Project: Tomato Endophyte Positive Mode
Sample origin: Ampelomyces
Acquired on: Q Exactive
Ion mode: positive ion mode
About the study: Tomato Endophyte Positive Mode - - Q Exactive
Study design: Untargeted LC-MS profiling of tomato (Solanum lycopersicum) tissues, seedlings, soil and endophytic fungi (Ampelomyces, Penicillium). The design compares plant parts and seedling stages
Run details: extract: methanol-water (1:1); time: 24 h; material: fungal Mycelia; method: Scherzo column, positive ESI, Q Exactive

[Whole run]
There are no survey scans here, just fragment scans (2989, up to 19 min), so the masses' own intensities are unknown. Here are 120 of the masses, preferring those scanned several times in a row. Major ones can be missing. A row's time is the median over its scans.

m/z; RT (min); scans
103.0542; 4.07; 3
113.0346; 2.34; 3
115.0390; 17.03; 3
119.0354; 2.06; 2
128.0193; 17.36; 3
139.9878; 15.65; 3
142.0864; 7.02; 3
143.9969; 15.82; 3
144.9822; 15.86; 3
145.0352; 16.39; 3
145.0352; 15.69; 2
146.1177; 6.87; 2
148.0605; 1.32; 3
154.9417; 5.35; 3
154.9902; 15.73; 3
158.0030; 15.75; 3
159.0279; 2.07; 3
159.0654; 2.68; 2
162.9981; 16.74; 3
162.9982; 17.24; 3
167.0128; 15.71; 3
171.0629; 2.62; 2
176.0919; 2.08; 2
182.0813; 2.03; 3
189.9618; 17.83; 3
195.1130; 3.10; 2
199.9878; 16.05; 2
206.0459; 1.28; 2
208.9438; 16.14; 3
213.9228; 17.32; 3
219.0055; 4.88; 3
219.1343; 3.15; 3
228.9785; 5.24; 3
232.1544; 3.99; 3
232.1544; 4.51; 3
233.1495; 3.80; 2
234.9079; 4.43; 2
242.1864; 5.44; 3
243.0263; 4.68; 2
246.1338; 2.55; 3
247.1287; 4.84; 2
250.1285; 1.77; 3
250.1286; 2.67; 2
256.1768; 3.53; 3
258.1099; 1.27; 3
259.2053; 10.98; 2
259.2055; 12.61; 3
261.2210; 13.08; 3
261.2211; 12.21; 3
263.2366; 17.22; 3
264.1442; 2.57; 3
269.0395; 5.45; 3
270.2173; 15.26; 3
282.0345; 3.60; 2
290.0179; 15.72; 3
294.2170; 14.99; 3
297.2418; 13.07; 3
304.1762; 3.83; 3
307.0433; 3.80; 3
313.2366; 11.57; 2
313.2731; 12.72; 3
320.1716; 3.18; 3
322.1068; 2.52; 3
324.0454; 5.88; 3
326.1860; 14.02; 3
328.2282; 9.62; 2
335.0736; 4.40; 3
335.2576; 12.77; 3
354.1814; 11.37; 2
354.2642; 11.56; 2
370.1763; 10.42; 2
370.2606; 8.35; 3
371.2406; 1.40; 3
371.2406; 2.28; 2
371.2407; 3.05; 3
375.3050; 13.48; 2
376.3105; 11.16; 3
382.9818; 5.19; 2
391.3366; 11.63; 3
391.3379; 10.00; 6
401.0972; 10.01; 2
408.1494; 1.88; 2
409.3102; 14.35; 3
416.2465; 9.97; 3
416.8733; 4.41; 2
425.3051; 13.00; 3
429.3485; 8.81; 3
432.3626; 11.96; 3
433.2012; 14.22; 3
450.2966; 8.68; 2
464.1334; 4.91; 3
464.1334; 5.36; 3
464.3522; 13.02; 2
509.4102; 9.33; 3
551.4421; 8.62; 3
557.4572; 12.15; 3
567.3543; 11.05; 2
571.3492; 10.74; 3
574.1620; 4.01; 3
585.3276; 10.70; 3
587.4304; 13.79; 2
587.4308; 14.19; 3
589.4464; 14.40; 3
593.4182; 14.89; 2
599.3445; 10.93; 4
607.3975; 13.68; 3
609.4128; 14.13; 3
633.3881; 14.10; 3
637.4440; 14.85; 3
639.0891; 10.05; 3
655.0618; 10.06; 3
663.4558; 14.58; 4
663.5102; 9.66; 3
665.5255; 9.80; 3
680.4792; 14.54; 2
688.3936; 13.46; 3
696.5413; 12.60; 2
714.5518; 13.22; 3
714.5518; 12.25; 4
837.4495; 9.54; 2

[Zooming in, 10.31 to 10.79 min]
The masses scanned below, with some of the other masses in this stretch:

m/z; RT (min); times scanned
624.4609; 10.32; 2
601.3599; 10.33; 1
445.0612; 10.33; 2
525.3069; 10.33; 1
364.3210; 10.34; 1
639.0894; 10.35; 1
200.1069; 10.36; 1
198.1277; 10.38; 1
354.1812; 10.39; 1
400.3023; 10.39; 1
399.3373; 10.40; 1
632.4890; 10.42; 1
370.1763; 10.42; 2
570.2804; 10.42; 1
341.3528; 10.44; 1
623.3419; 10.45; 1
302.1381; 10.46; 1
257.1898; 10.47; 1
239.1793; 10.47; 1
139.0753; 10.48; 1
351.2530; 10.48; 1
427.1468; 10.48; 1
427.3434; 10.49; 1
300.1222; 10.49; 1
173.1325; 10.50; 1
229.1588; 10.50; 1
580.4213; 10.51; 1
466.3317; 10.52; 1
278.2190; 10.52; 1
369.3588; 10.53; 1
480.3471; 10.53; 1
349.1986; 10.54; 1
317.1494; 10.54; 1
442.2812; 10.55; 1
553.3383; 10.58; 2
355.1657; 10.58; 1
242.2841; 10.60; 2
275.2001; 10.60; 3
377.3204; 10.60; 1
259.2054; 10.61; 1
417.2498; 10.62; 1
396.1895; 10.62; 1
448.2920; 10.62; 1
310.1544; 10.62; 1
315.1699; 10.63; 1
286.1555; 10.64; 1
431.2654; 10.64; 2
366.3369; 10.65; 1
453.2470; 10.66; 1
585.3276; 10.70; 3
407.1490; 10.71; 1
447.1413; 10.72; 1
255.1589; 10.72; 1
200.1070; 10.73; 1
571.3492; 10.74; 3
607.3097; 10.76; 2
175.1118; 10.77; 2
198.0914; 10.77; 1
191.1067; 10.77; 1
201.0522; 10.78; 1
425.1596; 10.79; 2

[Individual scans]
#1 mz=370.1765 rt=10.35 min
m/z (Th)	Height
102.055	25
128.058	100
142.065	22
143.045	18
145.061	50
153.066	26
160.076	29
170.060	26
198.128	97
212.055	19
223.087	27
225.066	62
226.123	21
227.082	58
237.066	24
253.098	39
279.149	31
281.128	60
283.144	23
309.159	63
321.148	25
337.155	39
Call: Ion formula probably C20H24N3O4+. Confidence 0.55.
Peak formulas, by exact mass: 102.055 C4H8NO2+; 142.065 C10H8N+; 143.045 C5H7N2O3+; 145.061 C5H9N2O3+; 153.066 C7H9N2O2+; 160.076 C10H10NO+; 170.060 C11H8NO+; 198.128 C14H16N+ (C6H8N2O4 lost); 223.087 C14H11N2O+ (C6H13NO3 lost); 225.066 C13H9N2O2+ (C7H15NO2 lost); 226.123 C15H16NO+ (C5H8N2O3 lost); 227.082 C13H11N2O2+ (C7H13NO2 lost); 237.066 C14H9N2O2+ (C6H15NO2 lost); 253.098 C15H13N2O2+ (C5H11NO2 lost); 279.149 C18H19N2O+ (C2H5NO3 lost); 281.128 C17H17N2O2+ (C3H7NO2 lost); 283.144 C17H19N2O2+ (C3H5NO2 lost); 309.159 C19H21N2O2+ (CH3NO2 lost); 321.148 C19H19N3O2+•

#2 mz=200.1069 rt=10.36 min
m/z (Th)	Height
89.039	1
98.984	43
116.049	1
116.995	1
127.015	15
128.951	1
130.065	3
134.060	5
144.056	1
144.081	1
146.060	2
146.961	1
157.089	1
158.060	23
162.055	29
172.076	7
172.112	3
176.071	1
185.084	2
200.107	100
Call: Ion formula C13H14NO+; adduct and structure open.

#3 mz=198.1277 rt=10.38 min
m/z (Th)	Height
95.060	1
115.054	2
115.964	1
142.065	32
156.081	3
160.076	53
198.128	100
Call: Ion formula C14H16N+; adduct and structure open.

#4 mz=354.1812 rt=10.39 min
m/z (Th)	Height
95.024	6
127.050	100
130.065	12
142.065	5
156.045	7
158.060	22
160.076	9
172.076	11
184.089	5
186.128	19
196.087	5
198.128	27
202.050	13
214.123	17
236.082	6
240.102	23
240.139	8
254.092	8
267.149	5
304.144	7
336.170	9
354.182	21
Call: Likely formula C20H23N3O3 ([M+H]+, ion C20H24N3O3+). Confidence 0.91.
Peak formulas, by exact mass: 95.024 C4H3N2O+; 127.050 C5H7N2O2+; 130.065 C9H8N+; 142.065 C10H8N+; 156.045 C10H6NO+ (C10H18N2O2 lost); 158.060 C10H8NO+ (C10H16N2O2 lost); 160.076 C10H10NO+ (C10H14N2O2 lost); 172.076 C11H10NO+ (C9H14N2O2 lost); 186.128 C13H16N+ (C7H8N2O3 lost); 196.087 C12H10N3+ (C8H14O3 lost); 198.128 C14H16N+ (C6H8N2O3 lost); 202.050 C11H8NO3+ (C9H16N2 lost); 214.123 C14H16NO+ (C6H8N2O2 lost); 236.082 C14H10N3O+ (C6H14O2 lost); 240.102 C15H14NO2+ (C5H10N2O lost); 240.139 C16H18NO+ (C4H6N2O2 lost); 254.092 C14H12N3O2+ (C6H12O lost); 267.149 C17H19N2O+ (C3H5NO2 lost); 304.144 C19H18N3O+; 336.170 C20H22N3O2+ (H2O lost); 354.182 C20H24N3O3+ (precursor)

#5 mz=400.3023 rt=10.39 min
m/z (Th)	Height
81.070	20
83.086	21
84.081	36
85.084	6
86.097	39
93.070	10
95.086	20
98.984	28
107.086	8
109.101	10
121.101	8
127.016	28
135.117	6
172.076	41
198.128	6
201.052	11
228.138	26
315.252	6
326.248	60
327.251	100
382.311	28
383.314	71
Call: Fragments with one fitting formula: 135.117 C10H15+, 121.101 C9H13+, 109.101 C8H13+, 107.086 C8H11+, 95.086 C7H11+, 93.070 C7H9+, 86.097 C5H12N+, 84.081 C5H10N+, 83.086 C6H11+, 81.070 C6H9+. Commonly read as 86.097 (leucine or isoleucine immonium), 84.081 (lysine or pipecolate immonium), though other structures fit.

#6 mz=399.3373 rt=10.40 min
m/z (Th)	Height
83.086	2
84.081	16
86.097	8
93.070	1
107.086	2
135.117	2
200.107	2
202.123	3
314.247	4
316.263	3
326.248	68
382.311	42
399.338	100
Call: Ion formula C26H43N2O+; adduct and structure open. Confidence 0.99.
Peak formulas, by exact mass: 84.081 C5H10N+; 86.097 C5H12N+; 314.247 C21H32NO+ (C5H11N lost); 316.263 C21H34NO+ (C5H9N lost); 326.248 C22H32NO+ (C4H11N lost); 382.311 C26H40NO+ (NH3 lost); 399.338 C26H43N2O+ (precursor)

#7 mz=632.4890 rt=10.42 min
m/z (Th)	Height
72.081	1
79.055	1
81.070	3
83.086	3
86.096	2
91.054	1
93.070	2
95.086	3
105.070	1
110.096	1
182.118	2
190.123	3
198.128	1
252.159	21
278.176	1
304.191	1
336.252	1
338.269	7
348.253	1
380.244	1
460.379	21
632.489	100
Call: Ion formula probably C38H66NO6+. Confidence 0.80.
Peak formulas, by exact mass: 72.081 C4H10N+; 79.055 C6H7+; 81.070 C6H9+; 83.086 C6H11+; 86.096 C5H12N+; 91.054 C7H7+; 93.070 C7H9+; 95.086 C7H11+; 105.070 C8H9+; 110.096 C7H12N+; 182.118 C10H16NO2+; 190.123 C12H16NO+; 198.128 C14H16N+; 252.159 C14H22NO3+; 278.176 C16H24NO3+; 304.191 C18H26NO3+; 336.252 C20H34NO3+; 338.269 C20H36NO3+; 348.253 C21H34NO3+; 380.244 C21H34NO5+; 460.379 C29H50NO3+ (C9H16O3 lost); 632.489 C38H66NO6+ (precursor)

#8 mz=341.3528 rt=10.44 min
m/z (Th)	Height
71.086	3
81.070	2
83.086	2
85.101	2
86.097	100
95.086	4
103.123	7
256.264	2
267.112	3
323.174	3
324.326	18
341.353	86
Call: Likely formula C21H44N2O ([M+H]+, ion C21H45N2O+). Confidence 0.99. Class: Fatty Acyls.
Peak formulas, by exact mass: 86.097 C5H12N+; 103.123 C5H15N2+; 324.326 C21H42NO+ (NH3 lost); 341.353 C21H45N2O+ (precursor)
Chance of each structure for C21H44N2O [M+H]+: N-(5-aminopentyl)hexadecanamide, CCCCCCCCCCCCCCCC(=O)NCCCCCN (in silico): 11%; none of these: 89%

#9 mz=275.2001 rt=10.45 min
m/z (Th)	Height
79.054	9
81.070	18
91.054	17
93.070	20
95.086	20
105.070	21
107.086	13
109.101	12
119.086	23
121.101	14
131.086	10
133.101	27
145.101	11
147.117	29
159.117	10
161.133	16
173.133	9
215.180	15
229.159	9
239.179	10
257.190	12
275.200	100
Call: Ion formula C18H27O2+; adduct and structure open. Confidence 1.00. Class: Fatty Acyls.
Peak formulas, by exact mass: 79.054 C6H7+ (C12H20O2 lost); 81.070 C6H9+ (C12H18O2 lost); 91.054 C7H7+ (C11H20O2 lost); 93.070 C7H9+ (C11H18O2 lost); 95.086 C7H11+ (C11H16O2 lost); 105.070 C8H9+ (C10H18O2 lost); 107.086 C8H11+ (C10H16O2 lost); 109.101 C8H13+ (C10H14O2 lost); 119.086 C9H11+ (C9H16O2 lost); 121.101 C9H13+ (C9H14O2 lost); 131.086 C10H11+ (C8H16O2 lost); 133.101 C10H13+ (C8H14O2 lost); 145.101 C11H13+ (C7H14O2 lost); 147.117 C11H15+ (C7H12O2 lost); 159.117 C12H15+ (C6H12O2 lost); 161.133 C12H17+ (C6H10O2 lost); 173.133 C13H17+ (C5H10O2 lost); 215.180 C16H23+ (C2H4O2 lost); 229.159 C16H21O+ (C2H6O lost); 239.179 C18H23+ (2 H2O lost); 257.190 C18H25O+ (H2O lost); 275.200 C18H27O2+ (precursor)

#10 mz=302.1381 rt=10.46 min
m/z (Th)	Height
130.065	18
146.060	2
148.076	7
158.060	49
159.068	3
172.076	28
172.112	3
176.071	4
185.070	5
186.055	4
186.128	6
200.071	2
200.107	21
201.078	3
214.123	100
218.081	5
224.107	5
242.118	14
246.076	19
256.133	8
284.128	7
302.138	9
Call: Likely formula C17H19NO4 ([M+H]+, ion C17H20NO4+). Confidence 0.82.
Peak formulas, by exact mass: 130.065 C9H8N+ (C8H12O4 lost); 148.076 C9H10NO+ (C8H10O3 lost); 158.060 C10H8NO+ (C7H12O3 lost); 172.076 C11H10NO+ (C6H10O3 lost); 186.055 C11H8NO2+ (C6H12O2 lost); 186.128 C13H16N+ (C4H4O4 lost); 200.107 C13H14NO+ (C4H6O3 lost); 214.123 C14H16NO+ (C3H4O3 lost); 218.081 C12H12NO3+ (C5H8O lost); 224.107 C15H14NO+ (C2H6O3 lost); 242.118 C15H16NO2+ (C2H4O2 lost); 246.076 C13H12NO4+ (C4H8 lost); 256.133 C16H18NO2+ (CH2O2 lost); 284.128 C17H18NO3+ (H2O lost); 302.138 C17H20NO4+ (precursor)

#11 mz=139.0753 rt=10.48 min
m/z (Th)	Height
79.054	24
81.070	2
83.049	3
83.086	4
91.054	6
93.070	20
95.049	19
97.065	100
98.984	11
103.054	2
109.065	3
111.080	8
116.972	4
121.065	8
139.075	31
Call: Ion formula C8H11O2+; adduct and structure open. Confidence 1.00.
Peak formulas, by exact mass: 79.054 C6H7+ (C2H4O2 lost); 91.054 C7H7+ (CH4O2 lost); 93.070 C7H9+ (CH2O2 lost); 95.049 C6H7O+ (C2H4O lost); 97.065 C6H9O+ (C2H2O lost); 111.080 C7H11O+ (CO lost); 121.065 C8H9O+ (H2O lost); 139.075 C8H11O2+ (precursor)

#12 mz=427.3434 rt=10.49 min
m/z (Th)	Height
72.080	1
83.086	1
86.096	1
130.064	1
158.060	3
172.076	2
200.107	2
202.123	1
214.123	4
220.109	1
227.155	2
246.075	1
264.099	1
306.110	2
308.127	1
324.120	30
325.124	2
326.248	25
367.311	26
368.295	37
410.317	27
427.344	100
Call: Ion formula probably C26H43N4O+. Confidence 0.80.
Peak formulas, by exact mass: 158.060 C10H8NO+; 172.076 C11H10NO+; 200.107 C13H14NO+; 214.123 C14H16NO+; 227.155 C15H19N2+; 326.248 C22H32NO+ (C4H11N3 lost); 367.311 C25H39N2+ (CH4N2O lost); 368.295 C25H38NO+ (CH5N3 lost); 410.317 C26H40N3O+ (NH3 lost); 427.344 C26H43N4O+ (precursor)

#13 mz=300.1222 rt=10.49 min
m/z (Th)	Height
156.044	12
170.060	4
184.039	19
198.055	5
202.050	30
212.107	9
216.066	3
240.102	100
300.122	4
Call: Ion formula probably C17H18NO4+. Confidence 0.76.
Peak formulas, by exact mass: 156.044 C10H6NO+ (C7H12O3 lost); 170.060 C11H8NO+ (C6H10O3 lost); 184.039 C11H6NO2+ (C6H12O2 lost); 198.055 C12H8NO2+ (C5H10O2 lost); 202.050 C11H8NO3+ (C6H10O lost); 212.107 C14H14NO+ (C3H4O3 lost); 240.102 C15H14NO2+ (C2H4O2 lost); 300.122 C17H18NO4+ (precursor)

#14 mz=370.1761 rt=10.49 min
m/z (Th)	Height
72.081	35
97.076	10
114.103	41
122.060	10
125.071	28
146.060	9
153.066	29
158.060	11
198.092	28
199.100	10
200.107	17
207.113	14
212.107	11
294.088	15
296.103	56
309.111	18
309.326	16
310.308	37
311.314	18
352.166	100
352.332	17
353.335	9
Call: Likely calcium adduct ion: CaC14H31N2O5Na+. Confidence 0.57.

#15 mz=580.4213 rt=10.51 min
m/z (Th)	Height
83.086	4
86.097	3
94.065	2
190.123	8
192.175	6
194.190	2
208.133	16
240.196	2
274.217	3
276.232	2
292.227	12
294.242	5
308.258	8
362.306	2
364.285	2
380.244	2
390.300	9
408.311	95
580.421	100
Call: Formula only (level 4): C33H57NO7, [M+H]+.
Peak formulas, by exact mass: 83.086 C6H11+; 190.123 C12H16NO+; 192.175 C13H22N+; 208.133 C12H18NO2+; 292.227 C18H30NO2+; 294.242 C18H32NO2+; 308.258 C19H34NO2+; 390.300 C24H40NO3+ (C9H18O4 lost); 408.311 C24H42NO4+ (C9H16O3 lost); 580.421 C33H58NO7+ (precursor)

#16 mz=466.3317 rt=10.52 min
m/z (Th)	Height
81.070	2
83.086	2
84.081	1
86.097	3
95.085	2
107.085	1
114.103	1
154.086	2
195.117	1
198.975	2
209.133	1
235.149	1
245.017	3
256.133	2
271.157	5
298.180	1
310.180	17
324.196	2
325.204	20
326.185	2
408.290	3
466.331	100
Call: Ion formula probably C30H44NO3+. Confidence 0.52.
Peak formulas, by exact mass: 81.070 C6H9+; 83.086 C6H11+; 84.081 C5H10N+; 86.097 C5H12N+; 95.085 C7H11+; 107.085 C8H11+; 154.086 C8H12NO2+; 195.117 C15H15+; 209.133 C16H17+; 235.149 C18H19+; 256.133 C16H18NO2+; 271.157 C17H21NO2+•; 298.180 C19H24NO2+ (C11H20O lost); 310.180 C20H24NO2+ (C10H20O lost); 324.196 C21H26NO2+ (C9H18O lost); 325.204 C21H27NO2+•; 408.290 C27H38NO2+ (C3H6O lost); 466.331 C30H44NO3+ (precursor)

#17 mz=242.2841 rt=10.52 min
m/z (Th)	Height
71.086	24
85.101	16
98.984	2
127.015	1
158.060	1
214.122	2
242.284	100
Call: Ion formula C16H36N+; adduct and structure open. Confidence 1.00. Class: Organonitrogen compounds.
Peak formulas, by exact mass: 71.086 C5H11+ (C11H25N lost); 85.101 C6H13+ (C10H23N lost); 242.284 C16H36N+ (precursor)

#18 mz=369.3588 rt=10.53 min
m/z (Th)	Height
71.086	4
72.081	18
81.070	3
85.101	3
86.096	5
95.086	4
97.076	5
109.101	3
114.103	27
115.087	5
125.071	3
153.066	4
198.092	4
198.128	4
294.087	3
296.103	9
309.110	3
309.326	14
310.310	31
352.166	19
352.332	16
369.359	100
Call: Likely formula C21H44N4O ([M+H]+, ion C21H45N4O+). Confidence 0.92.
Peak formulas, by exact mass: 71.086 C5H11+; 72.081 C4H10N+; 81.070 C6H9+; 85.101 C6H13+; 86.096 C5H12N+; 95.086 C7H11+; 97.076 C5H9N2+; 109.101 C8H13+; 114.103 C5H12N3+; 115.087 C5H11N2O+; 125.071 C6H9N2O+; 309.326 C20H41N2+ (CH4N2O lost); 310.310 C20H40NO+ (CH5N3 lost); 352.332 C21H42N3O+ (NH3 lost); 369.359 C21H45N4O+ (precursor)
Chance of each structure for C21H44N4O [M+H]+: N-[4-(diaminomethylideneamino)butyl]hexadecanamide, CCCCCCCCCCCCCCCC(=O)NCCCCN=C(N)N: 18%; none of these: 82%

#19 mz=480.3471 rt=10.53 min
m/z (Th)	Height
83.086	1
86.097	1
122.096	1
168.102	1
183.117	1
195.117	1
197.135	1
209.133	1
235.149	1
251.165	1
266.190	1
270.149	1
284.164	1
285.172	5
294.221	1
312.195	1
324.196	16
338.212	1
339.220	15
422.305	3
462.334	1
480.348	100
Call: C31H46NO3+ fits the precursor's mass; [M+H]+ of C31H45NO3. Structure not assigned.
Peak formulas, by exact mass: 83.086 C6H11+; 86.097 C5H12N+; 122.096 C8H12N+; 168.102 C9H14NO2+; 209.133 C16H17+; 235.149 C18H19+; 251.165 C15H23O3+; 270.149 C17H20NO2+; 284.164 C18H22NO2+ (C13H24O lost); 285.172 C18H23NO2+•; 294.221 C21H28N+ (C10H18O3 lost); 312.195 C20H26NO2+ (C11H20O lost); 324.196 C21H26NO2+ (C10H20O lost); 338.212 C22H28NO2+ (C9H18O lost); 339.220 C22H29NO2+•; 422.305 C28H40NO2+ (C3H6O lost); 480.348 C31H46NO3+ (precursor)

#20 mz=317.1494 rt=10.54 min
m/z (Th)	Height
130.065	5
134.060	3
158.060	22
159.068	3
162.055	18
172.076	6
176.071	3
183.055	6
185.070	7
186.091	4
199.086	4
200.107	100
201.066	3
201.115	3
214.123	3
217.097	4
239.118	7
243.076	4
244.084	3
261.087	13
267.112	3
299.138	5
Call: Likely formula C17H20N2O4 ([M+H]+, ion C17H21N2O4+). Confidence 0.96.
Peak formulas, by exact mass: 130.065 C9H8N+ (C8H13NO4 lost); 158.060 C10H8NO+ (C7H13NO3 lost); 162.055 C9H8NO2+ (C8H13NO2 lost); 172.076 C11H10NO+ (C6H11NO3 lost); 183.055 C11H7N2O+ (C6H14O3 lost); 185.070 C11H9N2O+ (C6H12O3 lost); 199.086 C12H11N2O+ (C5H10O3 lost); 200.107 C13H14NO+ (C4H7NO3 lost); 217.097 C12H13N2O2+ (C5H8O2 lost); 239.118 C15H15N2O+ (C2H6O3 lost); 261.087 C13H13N2O4+ (C4H8 lost); 299.138 C17H19N2O3+ (H2O lost)

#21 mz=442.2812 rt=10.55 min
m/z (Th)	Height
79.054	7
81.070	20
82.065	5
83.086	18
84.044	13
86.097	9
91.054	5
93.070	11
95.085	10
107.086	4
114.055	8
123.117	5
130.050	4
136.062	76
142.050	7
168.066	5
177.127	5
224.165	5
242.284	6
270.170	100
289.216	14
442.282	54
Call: Tentative formulas, best first: C24H36N5O3+ 0.17. Fragments with one fitting formula: 142.050 C6H8NO3+, 136.062 C5H6N5+, 114.055 C5H8NO2+, 95.085 C7H11+, 93.070 C7H9+, 86.097 C5H12N+, 84.044 C4H6NO+, 83.086 C6H11+, 82.065 C5H8N+, 81.070 C6H9+, 79.054 C6H7+. Commonly read as 136.062 (protonated adenine), though other structures fit.

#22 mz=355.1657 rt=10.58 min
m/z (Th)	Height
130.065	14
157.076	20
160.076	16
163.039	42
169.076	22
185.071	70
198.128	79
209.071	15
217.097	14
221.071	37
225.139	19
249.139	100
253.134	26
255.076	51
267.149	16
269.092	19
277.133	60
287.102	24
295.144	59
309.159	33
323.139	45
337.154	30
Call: Likely calcium adduct ion: CaC11H29N3O7+. Confidence 0.64.

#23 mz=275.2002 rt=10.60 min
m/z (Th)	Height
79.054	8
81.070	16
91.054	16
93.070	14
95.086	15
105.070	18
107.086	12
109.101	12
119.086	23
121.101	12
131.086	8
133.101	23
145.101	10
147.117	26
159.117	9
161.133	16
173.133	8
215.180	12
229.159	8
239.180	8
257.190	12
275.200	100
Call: Ion formula C18H27O2+; adduct and structure open. Confidence 1.00. Class: Fatty Acyls.
Peak formulas, by exact mass: 79.054 C6H7+ (C12H20O2 lost); 81.070 C6H9+ (C12H18O2 lost); 91.054 C7H7+ (C11H20O2 lost); 93.070 C7H9+ (C11H18O2 lost); 95.086 C7H11+ (C11H16O2 lost); 105.070 C8H9+ (C10H18O2 lost); 107.086 C8H11+ (C10H16O2 lost); 109.101 C8H13+ (C10H14O2 lost); 119.086 C9H11+ (C9H16O2 lost); 121.101 C9H13+ (C9H14O2 lost); 131.086 C10H11+ (C8H16O2 lost); 133.101 C10H13+ (C8H14O2 lost); 145.101 C11H13+ (C7H14O2 lost); 147.117 C11H15+ (C7H12O2 lost); 159.117 C12H15+ (C6H12O2 lost); 161.133 C12H17+ (C6H10O2 lost); 173.133 C13H17+ (C5H10O2 lost); 215.180 C16H23+ (C2H4O2 lost); 229.159 C16H21O+ (C2H6O lost); 239.180 C18H23+ (2 H2O lost); 257.190 C18H25O+ (H2O lost); 275.200 C18H27O2+ (precursor)

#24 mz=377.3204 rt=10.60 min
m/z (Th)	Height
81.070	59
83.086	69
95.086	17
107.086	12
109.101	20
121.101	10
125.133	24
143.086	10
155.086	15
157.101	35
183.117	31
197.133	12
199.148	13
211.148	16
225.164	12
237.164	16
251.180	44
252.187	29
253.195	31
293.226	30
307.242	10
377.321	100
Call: Ion formula C28H41+; adduct and structure open. Confidence 0.94. Class: Steroids and steroid derivatives.
Peak formulas, by exact mass: 81.070 C6H9+; 83.086 C6H11+; 95.086 C7H11+; 107.086 C8H11+; 109.101 C8H13+; 121.101 C9H13+; 125.133 C9H17+; 143.086 C11H11+; 155.086 C12H11+; 157.101 C12H13+; 183.117 C14H15+ (C14H26 lost); 197.133 C15H17+ (C13H24 lost); 199.148 C15H19+ (C13H22 lost); 211.148 C16H19+ (C12H22 lost); 225.164 C17H21+ (C11H20 lost); 237.164 C18H21+ (C10H20 lost); 251.180 C19H23+ (C9H18 lost); 252.187 C19H24+•; 253.195 C19H25+ (C9H16 lost); 293.226 C22H29+ (C6H12 lost); 307.242 C23H31+ (C5H10 lost); 377.321 C28H41+ (precursor)
Chance of each structure: CC(C)C(C)C=CC(C)C1CCC2C3=CC=C4C=CCCC4(C)C3=CCC21C as [M+H]+: 10%; 1alpha-hydroxyvitamin D2, C=C1C(=CC=C2CCCC3(C)C2CCC3C(C)C=CC(C)C(C)C)CC(O)CC1O as [M+H-2H2O]+: 3%; none of these: 87%

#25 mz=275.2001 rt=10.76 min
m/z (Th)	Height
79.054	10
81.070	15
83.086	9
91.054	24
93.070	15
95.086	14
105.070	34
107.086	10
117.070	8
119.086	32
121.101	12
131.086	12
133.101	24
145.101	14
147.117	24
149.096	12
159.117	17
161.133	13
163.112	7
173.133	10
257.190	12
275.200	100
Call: Ion formula C18H27O2+; adduct and structure open. Confidence 1.00. Class: Fatty Acyls.
Peak formulas, by exact mass: 79.054 C6H7+ (C12H20O2 lost); 81.070 C6H9+ (C12H18O2 lost); 83.086 C6H11+ (C12H16O2 lost); 91.054 C7H7+ (C11H20O2 lost); 93.070 C7H9+ (C11H18O2 lost); 95.086 C7H11+ (C11H16O2 lost); 105.070 C8H9+ (C10H18O2 lost); 107.086 C8H11+ (C10H16O2 lost); 117.070 C9H9+ (C9H18O2 lost); 119.086 C9H11+ (C9H16O2 lost); 121.101 C9H13+ (C9H14O2 lost); 131.086 C10H11+ (C8H16O2 lost); 133.101 C10H13+ (C8H14O2 lost); 145.101 C11H13+ (C7H14O2 lost); 147.117 C11H15+ (C7H12O2 lost); 149.096 C10H13O+ (C8H14O lost); 159.117 C12H15+ (C6H12O2 lost); 161.133 C12H17+ (C6H10O2 lost); 163.112 C11H15O+ (C7H12O lost); 173.133 C13H17+ (C5H10O2 lost); 257.190 C18H25O+ (H2O lost); 275.200 C18H27O2+ (precursor)

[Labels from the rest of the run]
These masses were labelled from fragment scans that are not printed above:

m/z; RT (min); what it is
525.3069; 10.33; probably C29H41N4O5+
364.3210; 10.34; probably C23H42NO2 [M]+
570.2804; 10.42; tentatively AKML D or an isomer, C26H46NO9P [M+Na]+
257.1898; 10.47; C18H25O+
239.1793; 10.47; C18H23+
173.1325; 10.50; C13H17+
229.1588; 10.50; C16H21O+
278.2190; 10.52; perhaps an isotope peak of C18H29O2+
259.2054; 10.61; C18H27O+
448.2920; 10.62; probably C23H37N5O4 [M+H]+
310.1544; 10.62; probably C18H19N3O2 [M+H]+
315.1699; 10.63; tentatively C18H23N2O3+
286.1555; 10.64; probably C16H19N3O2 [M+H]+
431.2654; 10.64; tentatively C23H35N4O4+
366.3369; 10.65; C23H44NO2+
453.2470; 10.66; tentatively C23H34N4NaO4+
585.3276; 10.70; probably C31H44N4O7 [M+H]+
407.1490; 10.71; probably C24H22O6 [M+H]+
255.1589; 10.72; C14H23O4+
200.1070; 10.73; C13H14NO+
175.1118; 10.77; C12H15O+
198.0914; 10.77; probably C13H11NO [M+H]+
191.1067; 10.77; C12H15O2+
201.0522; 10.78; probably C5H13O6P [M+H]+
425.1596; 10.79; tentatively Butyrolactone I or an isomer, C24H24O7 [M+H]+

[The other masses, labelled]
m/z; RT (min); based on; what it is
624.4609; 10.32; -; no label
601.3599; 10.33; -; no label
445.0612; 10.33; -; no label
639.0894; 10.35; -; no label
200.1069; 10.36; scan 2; probably C13H14NO+
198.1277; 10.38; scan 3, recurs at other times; probably C14H16N+ (perhaps background, or a peak's tail)
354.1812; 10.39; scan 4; probably C20H23N3O3 [M+H]+
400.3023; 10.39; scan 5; no label
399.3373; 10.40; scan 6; C26H43N2O+
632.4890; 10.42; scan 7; tentatively C38H66NO6+
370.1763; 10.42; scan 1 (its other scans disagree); tentatively C20H24N3O4+
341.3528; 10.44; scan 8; probably C21H44N2O [M+H]+
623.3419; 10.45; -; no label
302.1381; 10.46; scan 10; probably C17H19NO4 [M+H]+
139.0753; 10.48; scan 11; C8H11O2+
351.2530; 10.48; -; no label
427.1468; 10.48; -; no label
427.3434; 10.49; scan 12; tentatively C26H43N4O+
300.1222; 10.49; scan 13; tentatively C17H18NO4+
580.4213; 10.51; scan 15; probably C33H57NO7 [M+H]+
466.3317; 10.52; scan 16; tentatively C30H44NO3+
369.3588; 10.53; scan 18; probably C21H44N4O [M+H]+
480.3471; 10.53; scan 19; probably C31H45NO3 [M+H]+
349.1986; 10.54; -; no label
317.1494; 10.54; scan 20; probably C17H20N2O4 [M+H]+
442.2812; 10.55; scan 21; no label
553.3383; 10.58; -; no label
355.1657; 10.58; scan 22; probably a calcium adduct ion
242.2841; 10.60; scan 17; C16H36N+
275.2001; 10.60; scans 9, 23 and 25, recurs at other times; C18H27O2+ (perhaps background, or a peak's tail)
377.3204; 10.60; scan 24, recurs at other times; C28H41+ (perhaps background, or a peak's tail)
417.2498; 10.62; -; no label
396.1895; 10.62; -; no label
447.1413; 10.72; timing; probably [M+Na]+ of the molecule that gives 425.1596 (tentatively Butyrolactone I or an isomer)
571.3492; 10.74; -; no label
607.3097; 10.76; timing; probably [M+Na]+ of the molecule that gives 585.3276 (C31H44N4O7)

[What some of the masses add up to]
- At 10.70 min, 2 masses probably come from one molecule, C31H44N4O7: 585.3276 [M+H]+ and 607.3097 [M+Na]+.
- At 10.79 min, 2 masses probably come from one molecule, tentatively Butyrolactone I or an isomer (C24H24O7): 425.1596 [M+H]+ and 447.1413 [M+Na]+.